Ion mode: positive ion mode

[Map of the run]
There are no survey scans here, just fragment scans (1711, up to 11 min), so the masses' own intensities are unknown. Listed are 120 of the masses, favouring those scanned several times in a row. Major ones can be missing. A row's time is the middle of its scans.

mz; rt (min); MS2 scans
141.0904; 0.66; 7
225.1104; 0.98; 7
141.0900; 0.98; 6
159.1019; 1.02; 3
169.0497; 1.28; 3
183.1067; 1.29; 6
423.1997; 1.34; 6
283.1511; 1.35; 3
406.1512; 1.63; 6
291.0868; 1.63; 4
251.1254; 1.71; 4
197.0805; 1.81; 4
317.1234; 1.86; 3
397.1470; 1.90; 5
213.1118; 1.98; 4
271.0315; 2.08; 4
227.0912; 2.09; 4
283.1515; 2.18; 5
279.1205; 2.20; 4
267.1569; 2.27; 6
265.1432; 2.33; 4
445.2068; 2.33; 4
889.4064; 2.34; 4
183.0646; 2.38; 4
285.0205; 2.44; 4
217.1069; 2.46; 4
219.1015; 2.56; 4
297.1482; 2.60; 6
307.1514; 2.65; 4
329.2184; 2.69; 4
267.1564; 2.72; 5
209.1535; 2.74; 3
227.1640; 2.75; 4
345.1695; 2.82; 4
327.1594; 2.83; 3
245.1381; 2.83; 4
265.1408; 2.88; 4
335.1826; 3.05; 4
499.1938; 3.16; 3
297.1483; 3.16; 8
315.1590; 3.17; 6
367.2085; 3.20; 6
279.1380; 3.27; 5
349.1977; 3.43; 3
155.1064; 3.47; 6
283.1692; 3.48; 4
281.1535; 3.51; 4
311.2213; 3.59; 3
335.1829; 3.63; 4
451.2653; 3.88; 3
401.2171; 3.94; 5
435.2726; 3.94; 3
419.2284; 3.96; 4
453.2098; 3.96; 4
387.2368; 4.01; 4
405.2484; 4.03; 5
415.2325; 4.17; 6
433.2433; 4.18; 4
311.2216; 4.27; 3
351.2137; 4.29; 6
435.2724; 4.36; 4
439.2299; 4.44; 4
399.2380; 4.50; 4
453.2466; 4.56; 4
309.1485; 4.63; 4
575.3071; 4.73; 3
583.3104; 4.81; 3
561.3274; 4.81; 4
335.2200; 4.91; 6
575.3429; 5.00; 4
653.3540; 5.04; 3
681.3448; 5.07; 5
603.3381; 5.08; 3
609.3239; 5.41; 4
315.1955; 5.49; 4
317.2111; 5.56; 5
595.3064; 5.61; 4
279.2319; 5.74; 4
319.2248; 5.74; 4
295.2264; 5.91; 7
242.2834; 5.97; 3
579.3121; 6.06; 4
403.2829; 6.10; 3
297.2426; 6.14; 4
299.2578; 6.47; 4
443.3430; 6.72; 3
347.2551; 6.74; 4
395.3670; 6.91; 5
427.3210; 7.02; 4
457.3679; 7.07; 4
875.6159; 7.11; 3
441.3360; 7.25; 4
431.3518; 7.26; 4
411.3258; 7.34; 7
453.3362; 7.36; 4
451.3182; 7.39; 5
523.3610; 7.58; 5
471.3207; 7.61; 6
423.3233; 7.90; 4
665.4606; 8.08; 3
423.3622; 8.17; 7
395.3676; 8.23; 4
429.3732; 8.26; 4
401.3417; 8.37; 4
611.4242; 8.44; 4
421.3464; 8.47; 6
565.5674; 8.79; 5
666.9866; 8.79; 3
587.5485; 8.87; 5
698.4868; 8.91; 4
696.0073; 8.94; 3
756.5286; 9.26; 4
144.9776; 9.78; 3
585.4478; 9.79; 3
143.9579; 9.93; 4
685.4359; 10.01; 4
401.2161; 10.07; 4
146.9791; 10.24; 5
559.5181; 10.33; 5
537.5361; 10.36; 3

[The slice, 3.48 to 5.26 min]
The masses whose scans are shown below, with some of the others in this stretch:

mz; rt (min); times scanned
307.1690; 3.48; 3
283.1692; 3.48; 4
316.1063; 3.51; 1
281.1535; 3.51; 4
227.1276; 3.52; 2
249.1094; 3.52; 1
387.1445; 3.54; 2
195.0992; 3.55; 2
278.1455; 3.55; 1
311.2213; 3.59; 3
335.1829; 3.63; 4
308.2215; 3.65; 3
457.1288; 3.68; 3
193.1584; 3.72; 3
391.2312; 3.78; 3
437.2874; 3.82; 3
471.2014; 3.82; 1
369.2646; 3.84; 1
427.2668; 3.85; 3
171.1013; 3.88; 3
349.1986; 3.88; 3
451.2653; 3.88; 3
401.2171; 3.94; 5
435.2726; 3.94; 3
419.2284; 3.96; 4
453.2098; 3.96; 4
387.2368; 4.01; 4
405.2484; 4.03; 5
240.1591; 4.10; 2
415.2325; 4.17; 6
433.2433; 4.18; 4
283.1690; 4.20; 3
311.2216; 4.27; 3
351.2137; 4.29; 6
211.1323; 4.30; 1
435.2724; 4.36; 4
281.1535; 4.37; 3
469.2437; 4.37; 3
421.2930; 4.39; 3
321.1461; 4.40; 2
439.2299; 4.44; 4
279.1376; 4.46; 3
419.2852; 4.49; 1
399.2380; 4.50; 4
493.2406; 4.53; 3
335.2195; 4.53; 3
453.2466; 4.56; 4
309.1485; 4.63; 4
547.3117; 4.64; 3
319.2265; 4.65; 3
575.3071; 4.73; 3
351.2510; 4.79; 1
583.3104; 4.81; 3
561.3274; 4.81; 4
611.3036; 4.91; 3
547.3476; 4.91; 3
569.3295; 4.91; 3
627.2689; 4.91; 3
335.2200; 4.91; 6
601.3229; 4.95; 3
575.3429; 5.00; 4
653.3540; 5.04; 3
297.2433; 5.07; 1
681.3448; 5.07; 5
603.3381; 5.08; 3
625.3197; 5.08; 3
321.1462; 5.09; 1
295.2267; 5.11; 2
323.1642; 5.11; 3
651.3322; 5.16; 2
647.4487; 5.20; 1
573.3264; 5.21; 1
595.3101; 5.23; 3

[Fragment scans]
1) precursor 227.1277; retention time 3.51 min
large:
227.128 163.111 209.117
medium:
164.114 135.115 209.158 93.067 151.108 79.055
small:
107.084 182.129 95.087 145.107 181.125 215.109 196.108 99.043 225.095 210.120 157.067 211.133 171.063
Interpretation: Losses from the precursor: H2O to 209.117, CH2O2 + H2O to 163.111. Assigned ions: 209.117 C12H17O3+, 163.111 C11H15O+. Composition C12H19O4+; not identified further.

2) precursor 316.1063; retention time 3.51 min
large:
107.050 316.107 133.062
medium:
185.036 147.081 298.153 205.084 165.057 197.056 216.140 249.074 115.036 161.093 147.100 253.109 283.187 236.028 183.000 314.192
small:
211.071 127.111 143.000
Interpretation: Unknown.

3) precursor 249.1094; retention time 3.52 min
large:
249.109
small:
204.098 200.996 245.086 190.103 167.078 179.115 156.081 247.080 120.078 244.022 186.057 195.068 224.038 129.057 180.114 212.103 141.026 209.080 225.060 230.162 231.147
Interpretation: Ion formula probably C12H18NaO4+. This scan alone may not settle the call.

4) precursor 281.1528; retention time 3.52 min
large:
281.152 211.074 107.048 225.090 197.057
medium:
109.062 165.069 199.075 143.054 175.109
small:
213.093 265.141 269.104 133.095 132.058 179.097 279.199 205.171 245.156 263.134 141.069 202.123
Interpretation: Losses from the precursor: C4H8 to 225.090. Peaks explained: 225.090 C15H13O2+, 165.069 C13H9+. Ion formula probably C19H21O2+.

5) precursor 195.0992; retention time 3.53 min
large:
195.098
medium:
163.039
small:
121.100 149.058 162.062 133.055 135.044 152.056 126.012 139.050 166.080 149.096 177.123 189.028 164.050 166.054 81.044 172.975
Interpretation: Losses from the precursor: C2H6O to 149.058. Ion formula probably C9H16NaO3+. This scan alone may not settle the call.

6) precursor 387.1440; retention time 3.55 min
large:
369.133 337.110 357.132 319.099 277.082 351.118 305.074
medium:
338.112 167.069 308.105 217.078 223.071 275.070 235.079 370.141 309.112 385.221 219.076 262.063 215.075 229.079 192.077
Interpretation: Losses from the precursor: H2O to 369.133, CH2O to 357.132. Fragment formulas: 369.133 C21H21O6+, 357.132 C20H21O6+, 309.112 C19H17O4+, 275.070 C18H11O3+. Ion C21H23O7+, likely [M+H]+ of C21H22O7; structure open.

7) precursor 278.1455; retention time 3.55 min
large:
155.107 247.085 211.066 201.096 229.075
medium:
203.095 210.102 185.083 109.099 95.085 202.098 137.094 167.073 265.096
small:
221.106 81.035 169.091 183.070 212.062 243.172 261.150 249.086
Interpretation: Low-mass fragments fit 95.085 C7H11+.

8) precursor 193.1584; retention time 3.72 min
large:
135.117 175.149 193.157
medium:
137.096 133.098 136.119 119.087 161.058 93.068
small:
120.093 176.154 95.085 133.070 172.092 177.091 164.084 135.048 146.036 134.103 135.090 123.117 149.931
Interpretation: Fragments: 175.149 C13H19+, 137.096 C9H13O+, 135.117 C10H15+. Composition C13H21O+; not identified further. Estimated probability 0.98.
Chance of each structure for C13H20O [M+H]+:
Ionone, CC(=O)C=CC1C(C)=CCCC1(C)C (0.44)
1-(3-methyl-6-prop-1-en-2-ylcyclohex-2-en-1-yl)propan-2-one, C=C(C)C1CCC(C)=CC1CC(C)=O (0.05)
none of these (0.51)

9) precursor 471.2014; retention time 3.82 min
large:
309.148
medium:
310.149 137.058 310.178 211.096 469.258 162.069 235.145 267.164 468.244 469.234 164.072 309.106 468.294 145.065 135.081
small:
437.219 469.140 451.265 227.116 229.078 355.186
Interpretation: Assigned ions: 309.148 C20H21O3+, 211.096 C11H15O4+, 145.065 C10H9O+, 135.081 C9H11O+. Composition C26H31O8+; not identified further. Estimated probability 0.97.

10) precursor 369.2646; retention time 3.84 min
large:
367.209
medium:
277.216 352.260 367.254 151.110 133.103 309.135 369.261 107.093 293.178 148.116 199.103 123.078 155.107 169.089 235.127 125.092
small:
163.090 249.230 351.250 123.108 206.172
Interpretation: Ion formula probably C21H37O5+. This scan alone may not settle the call. Some main peaks are unassigned, so the spectrum may be mixed.

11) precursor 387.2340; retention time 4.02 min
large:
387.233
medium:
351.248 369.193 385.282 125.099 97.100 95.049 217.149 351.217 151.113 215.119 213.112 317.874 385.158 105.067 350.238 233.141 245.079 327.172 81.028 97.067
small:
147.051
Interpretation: Ion formula probably C21H33F2O4+. This ion alone may not settle the call.

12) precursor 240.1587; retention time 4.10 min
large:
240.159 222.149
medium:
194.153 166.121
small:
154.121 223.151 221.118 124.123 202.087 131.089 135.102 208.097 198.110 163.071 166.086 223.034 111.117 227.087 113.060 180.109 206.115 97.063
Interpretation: Fragment formulas: 222.149 C13H20NO2+, 194.153 C12H20NO+, 166.086 C9H12NO2+, 135.102 C6H15O3+, 113.060 C6H9O2+, 111.117 C8H15+. Composition C13H22NO3+; not identified further. Estimated probability 0.93.

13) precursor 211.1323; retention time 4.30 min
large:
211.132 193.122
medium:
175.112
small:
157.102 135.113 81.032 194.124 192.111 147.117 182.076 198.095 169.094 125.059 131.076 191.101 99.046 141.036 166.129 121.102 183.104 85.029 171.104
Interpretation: Composition C12H19O3+; not identified further. Estimated probability 0.98.

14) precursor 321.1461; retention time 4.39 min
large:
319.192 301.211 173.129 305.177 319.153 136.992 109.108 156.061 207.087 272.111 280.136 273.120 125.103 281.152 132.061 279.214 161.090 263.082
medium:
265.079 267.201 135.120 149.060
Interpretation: Unassigned.

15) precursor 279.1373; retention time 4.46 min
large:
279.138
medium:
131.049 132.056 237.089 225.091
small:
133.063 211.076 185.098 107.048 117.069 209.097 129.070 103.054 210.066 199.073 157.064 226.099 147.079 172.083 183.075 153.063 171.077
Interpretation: Fragment formulas: 237.089 C16H13O2+, 131.049 C9H7O+. Composition C19H19O2+; not identified further. Estimated probability 0.99.
Chance of each structure:
Oc1ccc2cc1Oc1ccc(cc1)CCC=CC=CC2 as [M+H]+ (0.17)
Oc1ccc2cc1Oc1ccc(cc1)CCC=CC(O)CC2 as [M+H-H2O]+ (0.03)
none of these (0.80)

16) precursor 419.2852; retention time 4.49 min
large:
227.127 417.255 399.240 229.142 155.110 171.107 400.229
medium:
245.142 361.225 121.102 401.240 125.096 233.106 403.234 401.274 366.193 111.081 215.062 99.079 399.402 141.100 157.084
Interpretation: Losses from the precursor: H2O to 401.274. Low-mass fragments fit 125.096 C8H13O+.

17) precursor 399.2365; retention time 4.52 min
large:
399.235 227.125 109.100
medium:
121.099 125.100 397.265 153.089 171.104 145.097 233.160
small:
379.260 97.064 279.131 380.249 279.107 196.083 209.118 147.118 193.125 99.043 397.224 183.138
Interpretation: Ion formula probably C21H35O7+. This scan alone may not settle the call.

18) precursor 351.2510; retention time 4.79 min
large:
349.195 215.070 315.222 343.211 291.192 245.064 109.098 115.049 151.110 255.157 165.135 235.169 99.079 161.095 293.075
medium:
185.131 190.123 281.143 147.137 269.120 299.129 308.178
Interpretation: Ion formula probably C21H35O4+. This scan alone may not settle the call.

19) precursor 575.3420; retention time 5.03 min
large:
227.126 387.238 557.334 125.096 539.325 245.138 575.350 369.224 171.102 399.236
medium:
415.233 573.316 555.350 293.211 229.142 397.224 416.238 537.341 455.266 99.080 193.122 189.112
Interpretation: Peaks explained: 399.236 C21H35O7+, 387.238 C20H35O7+, 245.138 C12H21O5+, 227.126 C12H19O4+, 171.102 C9H15O3+, 125.096 C8H13O+. Ion C29H51O11+, likely [M+H]+ of C29H50O11; structure open. Estimated probability 0.91. Likely class: Glycerolipids.

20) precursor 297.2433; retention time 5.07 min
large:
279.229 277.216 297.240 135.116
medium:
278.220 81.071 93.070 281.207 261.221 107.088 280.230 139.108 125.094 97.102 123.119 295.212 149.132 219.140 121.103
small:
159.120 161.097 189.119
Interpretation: Losses from the precursor: 2 H2O to 261.221. Peaks explained: 261.221 C18H29O+, 149.132 C11H17+, 135.116 C10H15+, 97.102 C7H13+, 93.070 C7H9+. Composition C18H33O3+; not identified further.

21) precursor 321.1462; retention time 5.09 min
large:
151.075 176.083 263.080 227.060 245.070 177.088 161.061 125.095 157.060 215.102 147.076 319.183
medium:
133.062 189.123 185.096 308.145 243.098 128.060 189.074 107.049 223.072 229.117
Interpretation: Losses from the precursor: C6H6 to 243.098. Fragment formulas: 177.088 C9H14NaO2+, 151.075 C9H11O2+. Ion formula probably C19H22NaO3+.

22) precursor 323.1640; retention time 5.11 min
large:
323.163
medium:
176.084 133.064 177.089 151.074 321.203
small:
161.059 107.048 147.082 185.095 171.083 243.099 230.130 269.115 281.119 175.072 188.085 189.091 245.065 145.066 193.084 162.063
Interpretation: Ion formula probably C21H23O3+. This scan alone may not settle the call.

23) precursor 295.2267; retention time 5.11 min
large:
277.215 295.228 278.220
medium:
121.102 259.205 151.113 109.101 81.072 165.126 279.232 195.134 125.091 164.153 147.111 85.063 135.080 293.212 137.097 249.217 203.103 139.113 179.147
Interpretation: Losses from the precursor: H2O to 277.215, 2 H2O to 259.205. Assigned product ions: 277.215 C18H29O2+, 259.205 C18H27O+, 135.080 C9H11O+, 121.102 C9H13+, 109.101 C8H13+. Composition C18H31O3+; not identified further.

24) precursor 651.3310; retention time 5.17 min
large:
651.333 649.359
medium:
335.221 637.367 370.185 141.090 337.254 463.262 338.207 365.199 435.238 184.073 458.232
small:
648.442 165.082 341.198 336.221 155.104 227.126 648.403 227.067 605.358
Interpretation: Not annotated.

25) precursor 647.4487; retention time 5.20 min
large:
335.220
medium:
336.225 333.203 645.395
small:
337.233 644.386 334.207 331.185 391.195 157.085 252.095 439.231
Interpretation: Ion formula probably C36H64NaO8+. Estimated probability 0.80.

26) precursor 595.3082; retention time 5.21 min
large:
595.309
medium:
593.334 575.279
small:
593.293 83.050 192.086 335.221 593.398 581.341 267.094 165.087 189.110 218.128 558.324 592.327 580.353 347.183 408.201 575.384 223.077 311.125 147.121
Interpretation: Ion formula probably C30H44N4NaO7+. This ion alone may not settle the call. Estimated probability 0.53.

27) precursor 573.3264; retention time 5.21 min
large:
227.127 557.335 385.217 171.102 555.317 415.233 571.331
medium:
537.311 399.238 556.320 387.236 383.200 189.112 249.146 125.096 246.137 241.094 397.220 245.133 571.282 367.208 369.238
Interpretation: Losses from the precursor: H2O to 555.317. Ion formula probably C30H45N4O7+. This scan alone may not settle the call. Estimated probability 0.73.

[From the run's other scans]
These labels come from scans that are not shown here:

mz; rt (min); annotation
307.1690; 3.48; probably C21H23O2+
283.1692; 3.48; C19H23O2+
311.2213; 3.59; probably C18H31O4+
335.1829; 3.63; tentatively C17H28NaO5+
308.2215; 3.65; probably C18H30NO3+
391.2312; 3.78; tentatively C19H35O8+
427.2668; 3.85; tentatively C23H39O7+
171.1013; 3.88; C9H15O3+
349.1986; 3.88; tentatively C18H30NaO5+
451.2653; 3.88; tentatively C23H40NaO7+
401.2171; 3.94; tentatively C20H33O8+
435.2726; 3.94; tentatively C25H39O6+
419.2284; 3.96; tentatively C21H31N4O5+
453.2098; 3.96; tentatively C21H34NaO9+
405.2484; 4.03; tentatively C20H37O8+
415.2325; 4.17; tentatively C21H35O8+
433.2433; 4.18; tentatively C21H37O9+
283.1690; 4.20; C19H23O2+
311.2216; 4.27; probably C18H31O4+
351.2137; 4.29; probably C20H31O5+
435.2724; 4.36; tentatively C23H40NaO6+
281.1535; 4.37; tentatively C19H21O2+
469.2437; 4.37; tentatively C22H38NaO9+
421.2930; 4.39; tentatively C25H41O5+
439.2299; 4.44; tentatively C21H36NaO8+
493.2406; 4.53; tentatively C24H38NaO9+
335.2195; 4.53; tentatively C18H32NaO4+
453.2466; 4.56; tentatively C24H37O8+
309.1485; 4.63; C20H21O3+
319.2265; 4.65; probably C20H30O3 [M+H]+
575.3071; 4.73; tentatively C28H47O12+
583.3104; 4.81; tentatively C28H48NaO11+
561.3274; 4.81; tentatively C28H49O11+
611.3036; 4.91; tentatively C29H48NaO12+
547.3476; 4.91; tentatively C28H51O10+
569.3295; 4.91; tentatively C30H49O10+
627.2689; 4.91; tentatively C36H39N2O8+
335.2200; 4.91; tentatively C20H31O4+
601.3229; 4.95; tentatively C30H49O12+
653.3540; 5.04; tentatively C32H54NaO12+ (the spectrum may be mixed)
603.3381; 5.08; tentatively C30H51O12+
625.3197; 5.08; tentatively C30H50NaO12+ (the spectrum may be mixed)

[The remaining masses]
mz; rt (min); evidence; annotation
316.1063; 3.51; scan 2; unassigned
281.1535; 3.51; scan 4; tentatively C19H21O2+
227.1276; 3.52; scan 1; probably C12H19O4+
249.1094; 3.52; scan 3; tentatively C12H18NaO4+
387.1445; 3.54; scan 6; probably C21H22O7 [M+H]+
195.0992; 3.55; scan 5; tentatively C9H16NaO3+
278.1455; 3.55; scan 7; unassigned
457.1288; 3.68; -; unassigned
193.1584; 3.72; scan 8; C13H21O+
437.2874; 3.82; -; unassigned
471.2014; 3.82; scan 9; C26H31O8+
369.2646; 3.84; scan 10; tentatively C21H37O5+ (the spectrum may be mixed)
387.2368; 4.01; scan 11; tentatively C21H33F2O4+
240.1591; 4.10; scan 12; C13H22NO3+
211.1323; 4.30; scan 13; C12H19O3+
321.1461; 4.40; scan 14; unassigned
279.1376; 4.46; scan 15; C19H19O2+
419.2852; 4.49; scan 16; unassigned
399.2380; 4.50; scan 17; tentatively C21H35O7+
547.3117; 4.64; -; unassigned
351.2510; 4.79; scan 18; tentatively C21H35O4+
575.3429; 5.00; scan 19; probably C29H50O11 [M+H]+
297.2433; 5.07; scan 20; probably C18H33O3+
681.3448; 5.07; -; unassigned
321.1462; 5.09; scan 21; tentatively C19H22NaO3+
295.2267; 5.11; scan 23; probably C18H31O3+
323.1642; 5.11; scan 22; tentatively C21H23O3+
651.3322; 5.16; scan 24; unassigned
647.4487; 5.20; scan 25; tentatively C36H64NaO8+
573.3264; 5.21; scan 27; tentatively C30H45N4O7+
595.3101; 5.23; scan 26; tentatively C30H44N4NaO7+